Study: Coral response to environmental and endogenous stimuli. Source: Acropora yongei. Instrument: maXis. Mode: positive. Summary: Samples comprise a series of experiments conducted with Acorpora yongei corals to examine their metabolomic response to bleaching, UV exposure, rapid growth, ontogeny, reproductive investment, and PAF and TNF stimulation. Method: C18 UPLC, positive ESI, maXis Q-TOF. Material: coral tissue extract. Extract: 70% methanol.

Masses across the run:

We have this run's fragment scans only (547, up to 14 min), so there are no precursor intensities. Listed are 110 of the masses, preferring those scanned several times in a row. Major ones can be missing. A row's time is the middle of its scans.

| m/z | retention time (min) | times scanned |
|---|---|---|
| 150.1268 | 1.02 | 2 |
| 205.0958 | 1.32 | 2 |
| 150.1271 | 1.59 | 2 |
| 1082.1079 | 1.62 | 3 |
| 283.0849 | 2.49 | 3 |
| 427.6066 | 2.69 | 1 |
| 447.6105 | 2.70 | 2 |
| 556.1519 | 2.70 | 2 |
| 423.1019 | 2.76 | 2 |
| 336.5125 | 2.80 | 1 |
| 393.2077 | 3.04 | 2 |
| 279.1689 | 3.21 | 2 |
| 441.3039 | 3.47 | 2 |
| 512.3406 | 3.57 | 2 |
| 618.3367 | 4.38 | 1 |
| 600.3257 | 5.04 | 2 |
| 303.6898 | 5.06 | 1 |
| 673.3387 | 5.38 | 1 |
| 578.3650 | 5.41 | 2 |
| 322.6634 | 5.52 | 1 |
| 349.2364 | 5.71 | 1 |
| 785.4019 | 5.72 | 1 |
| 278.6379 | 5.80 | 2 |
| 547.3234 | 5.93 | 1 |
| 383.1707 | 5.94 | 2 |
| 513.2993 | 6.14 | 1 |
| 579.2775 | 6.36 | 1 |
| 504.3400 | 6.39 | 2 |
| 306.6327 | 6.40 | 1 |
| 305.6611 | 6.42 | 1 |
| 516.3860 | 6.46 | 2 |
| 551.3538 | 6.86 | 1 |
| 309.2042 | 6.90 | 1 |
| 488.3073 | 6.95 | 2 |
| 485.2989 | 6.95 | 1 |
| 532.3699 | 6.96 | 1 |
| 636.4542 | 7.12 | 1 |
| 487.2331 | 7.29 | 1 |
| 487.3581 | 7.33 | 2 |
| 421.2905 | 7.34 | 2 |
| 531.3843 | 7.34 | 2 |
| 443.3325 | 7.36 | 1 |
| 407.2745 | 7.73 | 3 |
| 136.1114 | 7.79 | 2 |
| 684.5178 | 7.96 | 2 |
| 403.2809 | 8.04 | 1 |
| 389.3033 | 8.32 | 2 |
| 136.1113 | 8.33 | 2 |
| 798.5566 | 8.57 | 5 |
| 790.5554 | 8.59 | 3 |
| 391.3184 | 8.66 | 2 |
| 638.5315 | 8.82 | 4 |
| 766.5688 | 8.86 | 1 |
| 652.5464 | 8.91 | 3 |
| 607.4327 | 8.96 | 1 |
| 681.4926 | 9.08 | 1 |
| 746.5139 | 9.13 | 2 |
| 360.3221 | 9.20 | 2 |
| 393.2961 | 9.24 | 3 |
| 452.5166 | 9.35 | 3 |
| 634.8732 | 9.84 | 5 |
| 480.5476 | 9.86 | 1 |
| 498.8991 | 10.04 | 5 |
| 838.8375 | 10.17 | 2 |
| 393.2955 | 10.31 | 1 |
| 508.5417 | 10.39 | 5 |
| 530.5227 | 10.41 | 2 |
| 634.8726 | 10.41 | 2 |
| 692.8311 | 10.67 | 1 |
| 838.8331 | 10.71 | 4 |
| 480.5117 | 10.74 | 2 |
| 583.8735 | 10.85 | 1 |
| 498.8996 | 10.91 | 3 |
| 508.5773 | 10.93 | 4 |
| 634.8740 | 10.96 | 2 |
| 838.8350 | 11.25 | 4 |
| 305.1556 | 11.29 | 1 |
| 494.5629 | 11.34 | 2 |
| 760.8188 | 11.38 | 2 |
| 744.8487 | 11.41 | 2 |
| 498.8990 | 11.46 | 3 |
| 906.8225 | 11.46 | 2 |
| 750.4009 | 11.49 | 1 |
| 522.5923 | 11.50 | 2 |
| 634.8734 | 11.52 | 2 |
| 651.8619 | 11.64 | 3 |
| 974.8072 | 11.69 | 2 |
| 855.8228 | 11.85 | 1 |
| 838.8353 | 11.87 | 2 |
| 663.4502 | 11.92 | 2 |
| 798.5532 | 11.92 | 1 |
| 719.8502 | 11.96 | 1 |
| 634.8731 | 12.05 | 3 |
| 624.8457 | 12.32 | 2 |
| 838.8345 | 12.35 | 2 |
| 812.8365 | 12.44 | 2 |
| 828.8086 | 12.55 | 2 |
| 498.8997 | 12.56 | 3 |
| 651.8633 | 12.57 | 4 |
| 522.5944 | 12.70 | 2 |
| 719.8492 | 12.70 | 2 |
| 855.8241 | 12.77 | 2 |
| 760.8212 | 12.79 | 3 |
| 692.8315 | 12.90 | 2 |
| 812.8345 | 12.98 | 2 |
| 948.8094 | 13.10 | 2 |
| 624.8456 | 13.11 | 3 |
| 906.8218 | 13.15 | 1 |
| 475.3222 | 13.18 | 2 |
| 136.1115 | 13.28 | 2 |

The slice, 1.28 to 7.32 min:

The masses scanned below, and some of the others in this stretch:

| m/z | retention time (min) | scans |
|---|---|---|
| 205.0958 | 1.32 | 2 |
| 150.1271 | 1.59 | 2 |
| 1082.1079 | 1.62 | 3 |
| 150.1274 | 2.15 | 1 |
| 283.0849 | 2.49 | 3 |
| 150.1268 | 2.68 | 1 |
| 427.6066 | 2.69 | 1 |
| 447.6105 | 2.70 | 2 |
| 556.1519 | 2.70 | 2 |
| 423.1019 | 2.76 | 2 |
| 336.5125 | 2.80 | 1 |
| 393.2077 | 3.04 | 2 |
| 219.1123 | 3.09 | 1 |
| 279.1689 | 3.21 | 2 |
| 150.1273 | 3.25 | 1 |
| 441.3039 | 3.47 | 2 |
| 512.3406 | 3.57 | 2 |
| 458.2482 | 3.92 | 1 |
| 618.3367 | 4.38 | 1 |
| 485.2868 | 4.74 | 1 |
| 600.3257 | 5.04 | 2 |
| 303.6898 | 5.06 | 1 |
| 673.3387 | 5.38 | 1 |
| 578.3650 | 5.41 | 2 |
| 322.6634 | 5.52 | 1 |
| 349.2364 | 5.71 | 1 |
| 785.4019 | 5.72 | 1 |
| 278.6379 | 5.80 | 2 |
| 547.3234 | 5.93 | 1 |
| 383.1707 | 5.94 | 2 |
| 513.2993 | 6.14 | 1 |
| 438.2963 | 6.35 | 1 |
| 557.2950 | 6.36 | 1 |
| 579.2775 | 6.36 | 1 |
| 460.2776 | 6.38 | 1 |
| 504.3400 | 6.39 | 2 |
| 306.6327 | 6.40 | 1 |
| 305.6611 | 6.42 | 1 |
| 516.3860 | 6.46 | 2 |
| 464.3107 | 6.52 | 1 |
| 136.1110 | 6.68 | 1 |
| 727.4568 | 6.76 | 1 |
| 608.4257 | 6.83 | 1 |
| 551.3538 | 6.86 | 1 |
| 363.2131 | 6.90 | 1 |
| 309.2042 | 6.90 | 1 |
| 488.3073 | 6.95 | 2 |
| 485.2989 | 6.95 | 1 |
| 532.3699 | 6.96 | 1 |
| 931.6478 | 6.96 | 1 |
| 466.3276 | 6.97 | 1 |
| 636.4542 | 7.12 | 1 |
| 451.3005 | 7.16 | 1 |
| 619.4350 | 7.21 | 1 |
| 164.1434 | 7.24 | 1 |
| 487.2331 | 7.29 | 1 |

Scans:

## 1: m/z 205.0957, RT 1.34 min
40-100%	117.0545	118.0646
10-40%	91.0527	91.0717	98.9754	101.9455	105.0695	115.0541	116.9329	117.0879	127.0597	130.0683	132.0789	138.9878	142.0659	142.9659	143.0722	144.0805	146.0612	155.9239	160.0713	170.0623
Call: Composition C11H13N2O2+; not identified further. (p = 0.98).
Candidates for C11H12N2O2 [M+H]+, with the chance of each: Tryptophan, NC(Cc1c[nH]c2ccccc12)C(=O)O 0.35; none of these 0.65
Peaks: 146.0612 C9H8NO+ (loss of C2H5NO); 144.0805 C10H10N+ (loss of CH3NO2); 142.0659 C10H8N+ (loss of CH5NO2); 132.0789 C9H10N+ (loss of C2H3NO2); 118.0646 C8H8N+ (loss of C3H5NO2); 115.0541 C9H7+ (loss of C2H6N2O2); 105.0695 C8H9+; 91.0527 C7H7+

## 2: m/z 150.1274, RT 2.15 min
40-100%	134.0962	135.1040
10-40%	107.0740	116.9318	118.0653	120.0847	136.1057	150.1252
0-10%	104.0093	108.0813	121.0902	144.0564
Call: Composition C10H16N+; not identified further. (p = 1.00).
Peaks: 134.0962 C9H12N+ (loss of CH4); 108.0813 C7H10N+ (loss of C3H6)

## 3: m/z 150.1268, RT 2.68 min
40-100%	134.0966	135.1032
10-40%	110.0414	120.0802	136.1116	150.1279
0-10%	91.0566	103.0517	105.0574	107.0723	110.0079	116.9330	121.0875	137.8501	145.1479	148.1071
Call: Composition C10H16N+; not identified further. (p = 1.00).
Peaks: 150.1279 C10H16N+ (precursor); 136.1116 C9H14N+ (loss of CH2); 134.0966 C9H12N+ (loss of CH4); 120.0802 C8H10N+ (loss of C2H6)

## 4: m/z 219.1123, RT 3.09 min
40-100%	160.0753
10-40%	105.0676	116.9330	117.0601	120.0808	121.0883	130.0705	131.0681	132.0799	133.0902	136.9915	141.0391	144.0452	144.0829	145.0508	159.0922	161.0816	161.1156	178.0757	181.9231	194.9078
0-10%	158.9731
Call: Composition C12H15N2O2+; not identified further. (p = 0.99).
Candidates for C12H14N2O2 [M+H]+, with the chance of each: N-Acetylserotonin, CC(=O)NCCc1c[nH]c2ccc(O)cc12 0.10; 1-Methyltryptophan, Cn1cc(CC(N)C(=O)O)c2ccccc21 0.05; none of these 0.85
Peaks: 160.0753 C10H10NO+ (loss of C2H5NO); 159.0922 C10H11N2+ (loss of C2H4O2); 144.0452 C9H6NO+ (loss of C3H9NO); 132.0799 C9H10N+ (loss of C3H5NO2); 120.0808 C8H10N+ (loss of C4H5NO2); 105.0676 C3H9N2O2+

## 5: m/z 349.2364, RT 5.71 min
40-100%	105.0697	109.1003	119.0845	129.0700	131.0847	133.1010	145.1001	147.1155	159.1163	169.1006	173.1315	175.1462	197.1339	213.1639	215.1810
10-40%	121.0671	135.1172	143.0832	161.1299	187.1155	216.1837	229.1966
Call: Composition C21H33O4+; not identified further. (p = 0.99).
Peaks: 229.1966 C17H25+; 215.1810 C16H23+; 213.1639 C16H21+; 175.1462 C13H19+; 173.1315 C13H17+; 169.1006 C13H13+; 159.1163 C12H15+; 147.1155 C11H15+; 145.1001 C11H13+; 135.1172 C10H15+; 133.1010 C10H13+; 131.0847 C10H11+; 129.0700 C10H9+; 119.0845 C9H11+; 109.1003 C8H13+; 105.0697 C8H9+

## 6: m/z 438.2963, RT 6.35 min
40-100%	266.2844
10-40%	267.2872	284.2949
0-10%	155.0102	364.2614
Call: Probably LPE O-16:1, C21H44NO6P, as [M+H]+. A better scan would help confirm this. (p = 0.84).
Peaks: 364.2614 C18H39NO4P+ (loss of C3H6O2); 284.2949 C18H38NO+; 266.2844 C18H36N+; 155.0102 C3H8O5P+

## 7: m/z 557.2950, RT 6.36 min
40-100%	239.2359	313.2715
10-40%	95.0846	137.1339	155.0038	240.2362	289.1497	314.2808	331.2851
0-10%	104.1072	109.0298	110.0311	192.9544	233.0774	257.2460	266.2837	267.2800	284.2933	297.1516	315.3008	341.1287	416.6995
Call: C25H49O11S+; most likely C25H48O11S as [M+H]+. No structure assigned. A better scan would help confirm this. (p = 0.73).
Peaks: 341.1287 C13H25O8S+; 331.2851 C19H39O4+; 315.3008 C23H39+; 313.2715 C19H37O3+; 289.1497 C14H25O4S+; 257.2460 C16H33O2+; 239.2359 C16H31O+; 137.1339 C10H17+; 109.0298 C6H5O2+; 95.0846 C7H11+

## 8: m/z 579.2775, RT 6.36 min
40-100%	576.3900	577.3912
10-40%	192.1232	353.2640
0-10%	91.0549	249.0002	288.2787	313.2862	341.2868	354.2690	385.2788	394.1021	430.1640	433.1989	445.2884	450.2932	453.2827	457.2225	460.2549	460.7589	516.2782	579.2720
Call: Appears at about the same time as scan 7, and the two masses fit one molecule, C25H48O11S, as [M+H]+ there and [M+Na]+ here. That would make the ion C25H48NaO11S+.

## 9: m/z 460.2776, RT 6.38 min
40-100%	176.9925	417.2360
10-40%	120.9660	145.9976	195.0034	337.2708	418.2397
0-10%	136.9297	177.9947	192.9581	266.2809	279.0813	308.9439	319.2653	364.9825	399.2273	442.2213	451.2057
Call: Comes out with scan 6, and the two masses fit one molecule, C21H44NO6P, as [M+H]+ there and [M+Na]+ here. A weak lead: LPE O-16:1, C21H44NO6P, [M+Na]+. (p = 0.51).
Peaks: 417.2360 C19H39NaO6P+ (loss of C2H5N); 399.2273 C19H37NaO5P+ (loss of C2H7NO); 337.2708 C19H38NaO3+; 176.9925 C3H7NaO5P+; 145.9976 C2H6NNaO3P+

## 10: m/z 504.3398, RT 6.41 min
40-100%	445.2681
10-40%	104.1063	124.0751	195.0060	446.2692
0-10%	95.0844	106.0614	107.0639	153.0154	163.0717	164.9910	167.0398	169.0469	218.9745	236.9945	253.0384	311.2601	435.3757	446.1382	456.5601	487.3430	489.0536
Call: A weak lead: LPC O-16:0, C24H52NO6P, [M+Na]+. A better scan would help confirm this. (p = 0.50).
Peaks: 445.2681 C21H43NaO6P+ (loss of C3H9N); 311.2601 C19H35O3+; 164.9910 C2H7NaO5P+; 104.1063 C5H14NO+

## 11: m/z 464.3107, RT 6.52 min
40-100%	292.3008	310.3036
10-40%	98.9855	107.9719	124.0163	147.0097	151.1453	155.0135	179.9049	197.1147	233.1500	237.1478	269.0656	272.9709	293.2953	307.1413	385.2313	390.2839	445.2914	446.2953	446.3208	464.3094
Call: Best ion formula, uncertain: C23H47NO6P+. A better scan would help confirm this.

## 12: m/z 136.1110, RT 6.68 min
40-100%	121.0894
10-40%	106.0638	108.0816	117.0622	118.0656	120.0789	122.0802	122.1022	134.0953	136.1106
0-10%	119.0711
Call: Composition C9H14N+; not identified further. (p = 0.92).
Peaks: 136.1106 C9H14N+ (precursor); 120.0789 C8H10N+ (loss of CH4); 108.0816 C7H10N+ (loss of C2H4); 106.0638 C7H8N+ (loss of C2H6)

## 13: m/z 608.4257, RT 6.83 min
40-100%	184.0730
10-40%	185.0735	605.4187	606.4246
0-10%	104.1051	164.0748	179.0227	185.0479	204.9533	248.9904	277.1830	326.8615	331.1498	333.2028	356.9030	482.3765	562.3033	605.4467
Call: Probably PC 23:0, C31H62NO8P, as [M+H]+. (p = 0.75).
Peaks: 482.3765 C28H53NO3P+; 333.2028 C20H29O4+; 184.0730 C5H15NO4P+; 104.1051 C5H14NO+

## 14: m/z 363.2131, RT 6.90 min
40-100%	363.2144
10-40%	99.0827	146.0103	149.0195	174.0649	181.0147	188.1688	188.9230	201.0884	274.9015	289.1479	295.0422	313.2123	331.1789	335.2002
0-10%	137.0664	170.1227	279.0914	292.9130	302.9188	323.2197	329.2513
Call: Best ion formula, uncertain: C19H32NaO5+. Another ion of the same compound would help confirm this.

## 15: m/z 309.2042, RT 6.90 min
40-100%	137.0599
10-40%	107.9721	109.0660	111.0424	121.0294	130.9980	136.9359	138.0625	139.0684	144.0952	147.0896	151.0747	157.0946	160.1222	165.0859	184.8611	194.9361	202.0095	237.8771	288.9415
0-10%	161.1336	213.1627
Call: Best ion formula, uncertain: C18H29O4+. A better scan would help confirm this. (p = 0.79).
Candidates for C18H28O4 [M+H]+, with the chance of each: 5-O-Methylembelin, CCCCCCCCCCCC1=C(O)C(=O)C=C(OC)C1=O 0.17; 3-dodecyl-2,5-dihydroxycyclohexa-2,5-diene-1,4-dione, CCCCCCCCCCCCC1=C(O)C(=O)C=C(O)C1=O 0.06; none of these 0.77
Peaks: 213.1627 C16H21+; 161.1336 C12H17+; 151.0747 C9H11O2+; 137.0599 C8H9O2+; 121.0294 C7H5O2+; 111.0424 C6H7O2+; 109.0660 C7H9O+

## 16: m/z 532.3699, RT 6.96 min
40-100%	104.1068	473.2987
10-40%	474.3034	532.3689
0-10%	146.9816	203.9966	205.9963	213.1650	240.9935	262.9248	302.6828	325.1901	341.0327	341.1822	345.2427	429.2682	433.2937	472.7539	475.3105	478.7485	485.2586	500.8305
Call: Best ion formula, uncertain: C26H56NNaO6P+. (p = 0.88).
Peaks: 532.3689 C26H56NNaO6P+ (precursor); 475.3105 C23H49NaO6P+ (loss of C3H7N); 473.2987 C23H47NaO6P+ (loss of C3H9N); 213.1650 C16H21+; 146.9816 C2H5NaO4P+; 104.1068 C5H14NO+

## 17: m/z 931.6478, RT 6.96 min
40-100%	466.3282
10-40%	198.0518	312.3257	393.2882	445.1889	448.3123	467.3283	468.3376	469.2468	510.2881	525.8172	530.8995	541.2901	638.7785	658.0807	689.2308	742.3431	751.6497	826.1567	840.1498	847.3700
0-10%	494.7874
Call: A weak lead: LPE O-18:1, C23H48NO6P, [2M+H]+. Another ion of the same compound would help confirm this. (p = 0.63).
Peaks: 312.3257 C20H42NO+; 198.0518 C5H13NO5P+

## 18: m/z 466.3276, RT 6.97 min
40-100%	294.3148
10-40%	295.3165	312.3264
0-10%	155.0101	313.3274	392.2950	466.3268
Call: Comes out with scan 17, and the two masses fit one molecule, C23H48NO6P, as [2M+H]+ there and [M+H]+ here. That would make the ion C23H49NO6P+.
Candidates for C23H48NO6P [M+H]+, with the chance of each: CCCCCCCCC=CCCCCCCCCNCCOP(=O)(O)OCC(O)CO (in silico) 0.09; none of these 0.91
Peaks: 466.3268 C23H49NO6P+ (precursor); 392.2950 C20H43NO4P+ (loss of C3H6O2); 312.3264 C20H42NO+; 294.3148 C20H40N+; 155.0101 C3H8O5P+

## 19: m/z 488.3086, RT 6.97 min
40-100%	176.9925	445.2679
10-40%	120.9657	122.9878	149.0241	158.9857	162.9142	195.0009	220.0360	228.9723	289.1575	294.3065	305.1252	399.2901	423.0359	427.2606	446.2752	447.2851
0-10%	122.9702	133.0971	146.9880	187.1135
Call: Elutes with scan 17, and together they fit one molecule, C23H48NO6P, as [2M+H]+ there and [M+Na]+ here. A weak lead: LPE O-18:1, C23H48NO6P, [M+Na]+. (p = 0.52).
Peaks: 445.2679 C21H43NaO6P+ (loss of C2H5N); 427.2606 C21H41NaO5P+ (loss of C2H7NO); 289.1575 C14H26O4P+; 187.1135 C13H15O+; 176.9925 C3H7NaO5P+; 158.9857 C5H4O4P+; 149.0241 C8H5O3+

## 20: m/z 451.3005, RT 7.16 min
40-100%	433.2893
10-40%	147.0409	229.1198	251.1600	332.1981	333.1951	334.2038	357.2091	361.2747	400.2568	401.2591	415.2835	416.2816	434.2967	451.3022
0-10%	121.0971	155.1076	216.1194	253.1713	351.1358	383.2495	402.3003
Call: Best ion formula, uncertain: C24H44NaO6+. A better scan would help confirm this. (p = 0.71).
Peaks: 451.3022 C24H44NaO6+ (precursor); 433.2893 C24H42NaO5+ (loss of H2O); 251.1600 C13H24NaO3+; 155.1076 C9H15O2+; 147.0409 C7H8NaO2+

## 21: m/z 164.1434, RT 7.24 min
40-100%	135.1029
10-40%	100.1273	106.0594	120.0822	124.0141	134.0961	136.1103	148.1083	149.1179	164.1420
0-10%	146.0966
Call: C11H18N+; most likely C11H17N as [M+H]+. No structure assigned. (p = 0.95).
Peaks: 164.1420 C11H18N+ (precursor); 136.1103 C9H14N+ (loss of C2H4); 134.0961 C9H12N+ (loss of C2H6); 120.0822 C8H10N+ (loss of C3H8)

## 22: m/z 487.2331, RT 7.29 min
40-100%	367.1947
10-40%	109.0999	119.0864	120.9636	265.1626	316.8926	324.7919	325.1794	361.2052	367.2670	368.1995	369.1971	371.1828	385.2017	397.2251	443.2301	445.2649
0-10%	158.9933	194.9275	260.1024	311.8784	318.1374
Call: Best ion formula, uncertain: C27H35O8+.

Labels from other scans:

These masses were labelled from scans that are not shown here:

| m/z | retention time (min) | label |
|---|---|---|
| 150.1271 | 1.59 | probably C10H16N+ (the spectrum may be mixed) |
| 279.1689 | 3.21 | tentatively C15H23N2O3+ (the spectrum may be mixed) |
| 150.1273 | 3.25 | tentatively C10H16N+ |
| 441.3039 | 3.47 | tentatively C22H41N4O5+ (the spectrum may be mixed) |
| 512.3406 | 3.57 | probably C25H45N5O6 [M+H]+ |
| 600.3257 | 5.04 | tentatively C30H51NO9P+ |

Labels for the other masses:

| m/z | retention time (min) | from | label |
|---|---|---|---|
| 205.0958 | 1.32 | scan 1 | C11H13N2O2+ |
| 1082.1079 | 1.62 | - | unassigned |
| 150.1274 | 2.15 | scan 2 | C10H16N+ |
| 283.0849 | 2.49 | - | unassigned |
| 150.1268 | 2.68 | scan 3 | C10H16N+ |
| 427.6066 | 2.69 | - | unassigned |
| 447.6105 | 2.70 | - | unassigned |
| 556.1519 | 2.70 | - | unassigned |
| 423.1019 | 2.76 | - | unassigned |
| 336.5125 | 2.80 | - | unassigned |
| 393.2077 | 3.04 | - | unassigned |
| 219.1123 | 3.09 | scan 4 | C12H15N2O2+ |
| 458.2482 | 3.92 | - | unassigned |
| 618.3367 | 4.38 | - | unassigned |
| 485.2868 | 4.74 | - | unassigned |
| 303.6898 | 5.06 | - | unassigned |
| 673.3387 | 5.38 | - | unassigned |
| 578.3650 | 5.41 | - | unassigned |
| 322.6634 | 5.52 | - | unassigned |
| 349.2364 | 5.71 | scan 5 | C21H33O4+ |
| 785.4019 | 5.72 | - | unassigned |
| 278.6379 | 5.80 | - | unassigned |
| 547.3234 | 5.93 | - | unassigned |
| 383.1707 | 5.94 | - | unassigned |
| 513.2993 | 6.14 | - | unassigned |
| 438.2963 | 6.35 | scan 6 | likely LPE O-16:1, C21H44NO6P [M+H]+ |
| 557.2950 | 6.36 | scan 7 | probably C25H48O11S [M+H]+ |
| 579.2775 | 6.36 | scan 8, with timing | probably [M+Na]+ of the molecule that gives 557.2950 (C25H48O11S) |
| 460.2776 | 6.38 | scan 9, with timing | probably [M+Na]+ of the molecule that gives 438.2963 (likely LPE O-16:1) |
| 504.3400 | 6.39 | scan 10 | tentatively LPC O-16:0, C24H52NO6P [M+Na]+ |
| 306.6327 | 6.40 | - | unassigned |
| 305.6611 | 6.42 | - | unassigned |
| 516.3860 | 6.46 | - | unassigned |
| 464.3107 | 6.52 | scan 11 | tentatively C23H47NO6P+ |
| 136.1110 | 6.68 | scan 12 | C9H14N+ |
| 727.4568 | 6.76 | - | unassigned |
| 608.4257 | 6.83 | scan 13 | likely PC 23:0, C31H62NO8P [M+H]+ |
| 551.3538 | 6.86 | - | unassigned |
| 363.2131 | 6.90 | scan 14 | tentatively C19H32NaO5+ |
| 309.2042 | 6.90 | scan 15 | tentatively C18H29O4+ |
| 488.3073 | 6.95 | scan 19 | tentatively LPE O-18:1, C23H48NO6P [M+Na]+ |
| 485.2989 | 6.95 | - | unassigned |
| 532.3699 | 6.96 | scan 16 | tentatively C26H56NNaO6P+ |
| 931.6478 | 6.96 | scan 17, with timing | probably [2M+H]+ of the molecule that gives 488.3073 (tentatively LPE O-18:1) |
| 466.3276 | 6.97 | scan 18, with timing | probably [M+H]+ of the molecule that gives 488.3073 (tentatively LPE O-18:1) |
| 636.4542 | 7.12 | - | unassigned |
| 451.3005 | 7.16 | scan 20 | tentatively C24H44NaO6+ |
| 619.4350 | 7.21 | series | probably a PEG-type polymer or detergent, one of a series with steps of C2H4O |
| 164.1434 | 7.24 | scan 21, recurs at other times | probably C11H17N [M+H]+ (perhaps background, or a peak's tail) |
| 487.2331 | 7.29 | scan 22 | tentatively C27H35O8+ |

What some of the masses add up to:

- At 6.35 min, 2 masses probably come from one molecule, likely LPE O-16:1 (C21H44NO6P): 438.2963 [M+H]+ and 460.2776 [M+Na]+.
- At 6.36 min, 2 masses probably come from one molecule, C25H48O11S: 557.2950 [M+H]+ and 579.2775 [M+Na]+.
- At 6.95 min, 3 masses probably come from one molecule, tentatively LPE O-18:1 (C23H48NO6P): 488.3073 [M+Na]+, 466.3276 [M+H]+ and 931.6478 [2M+H]+.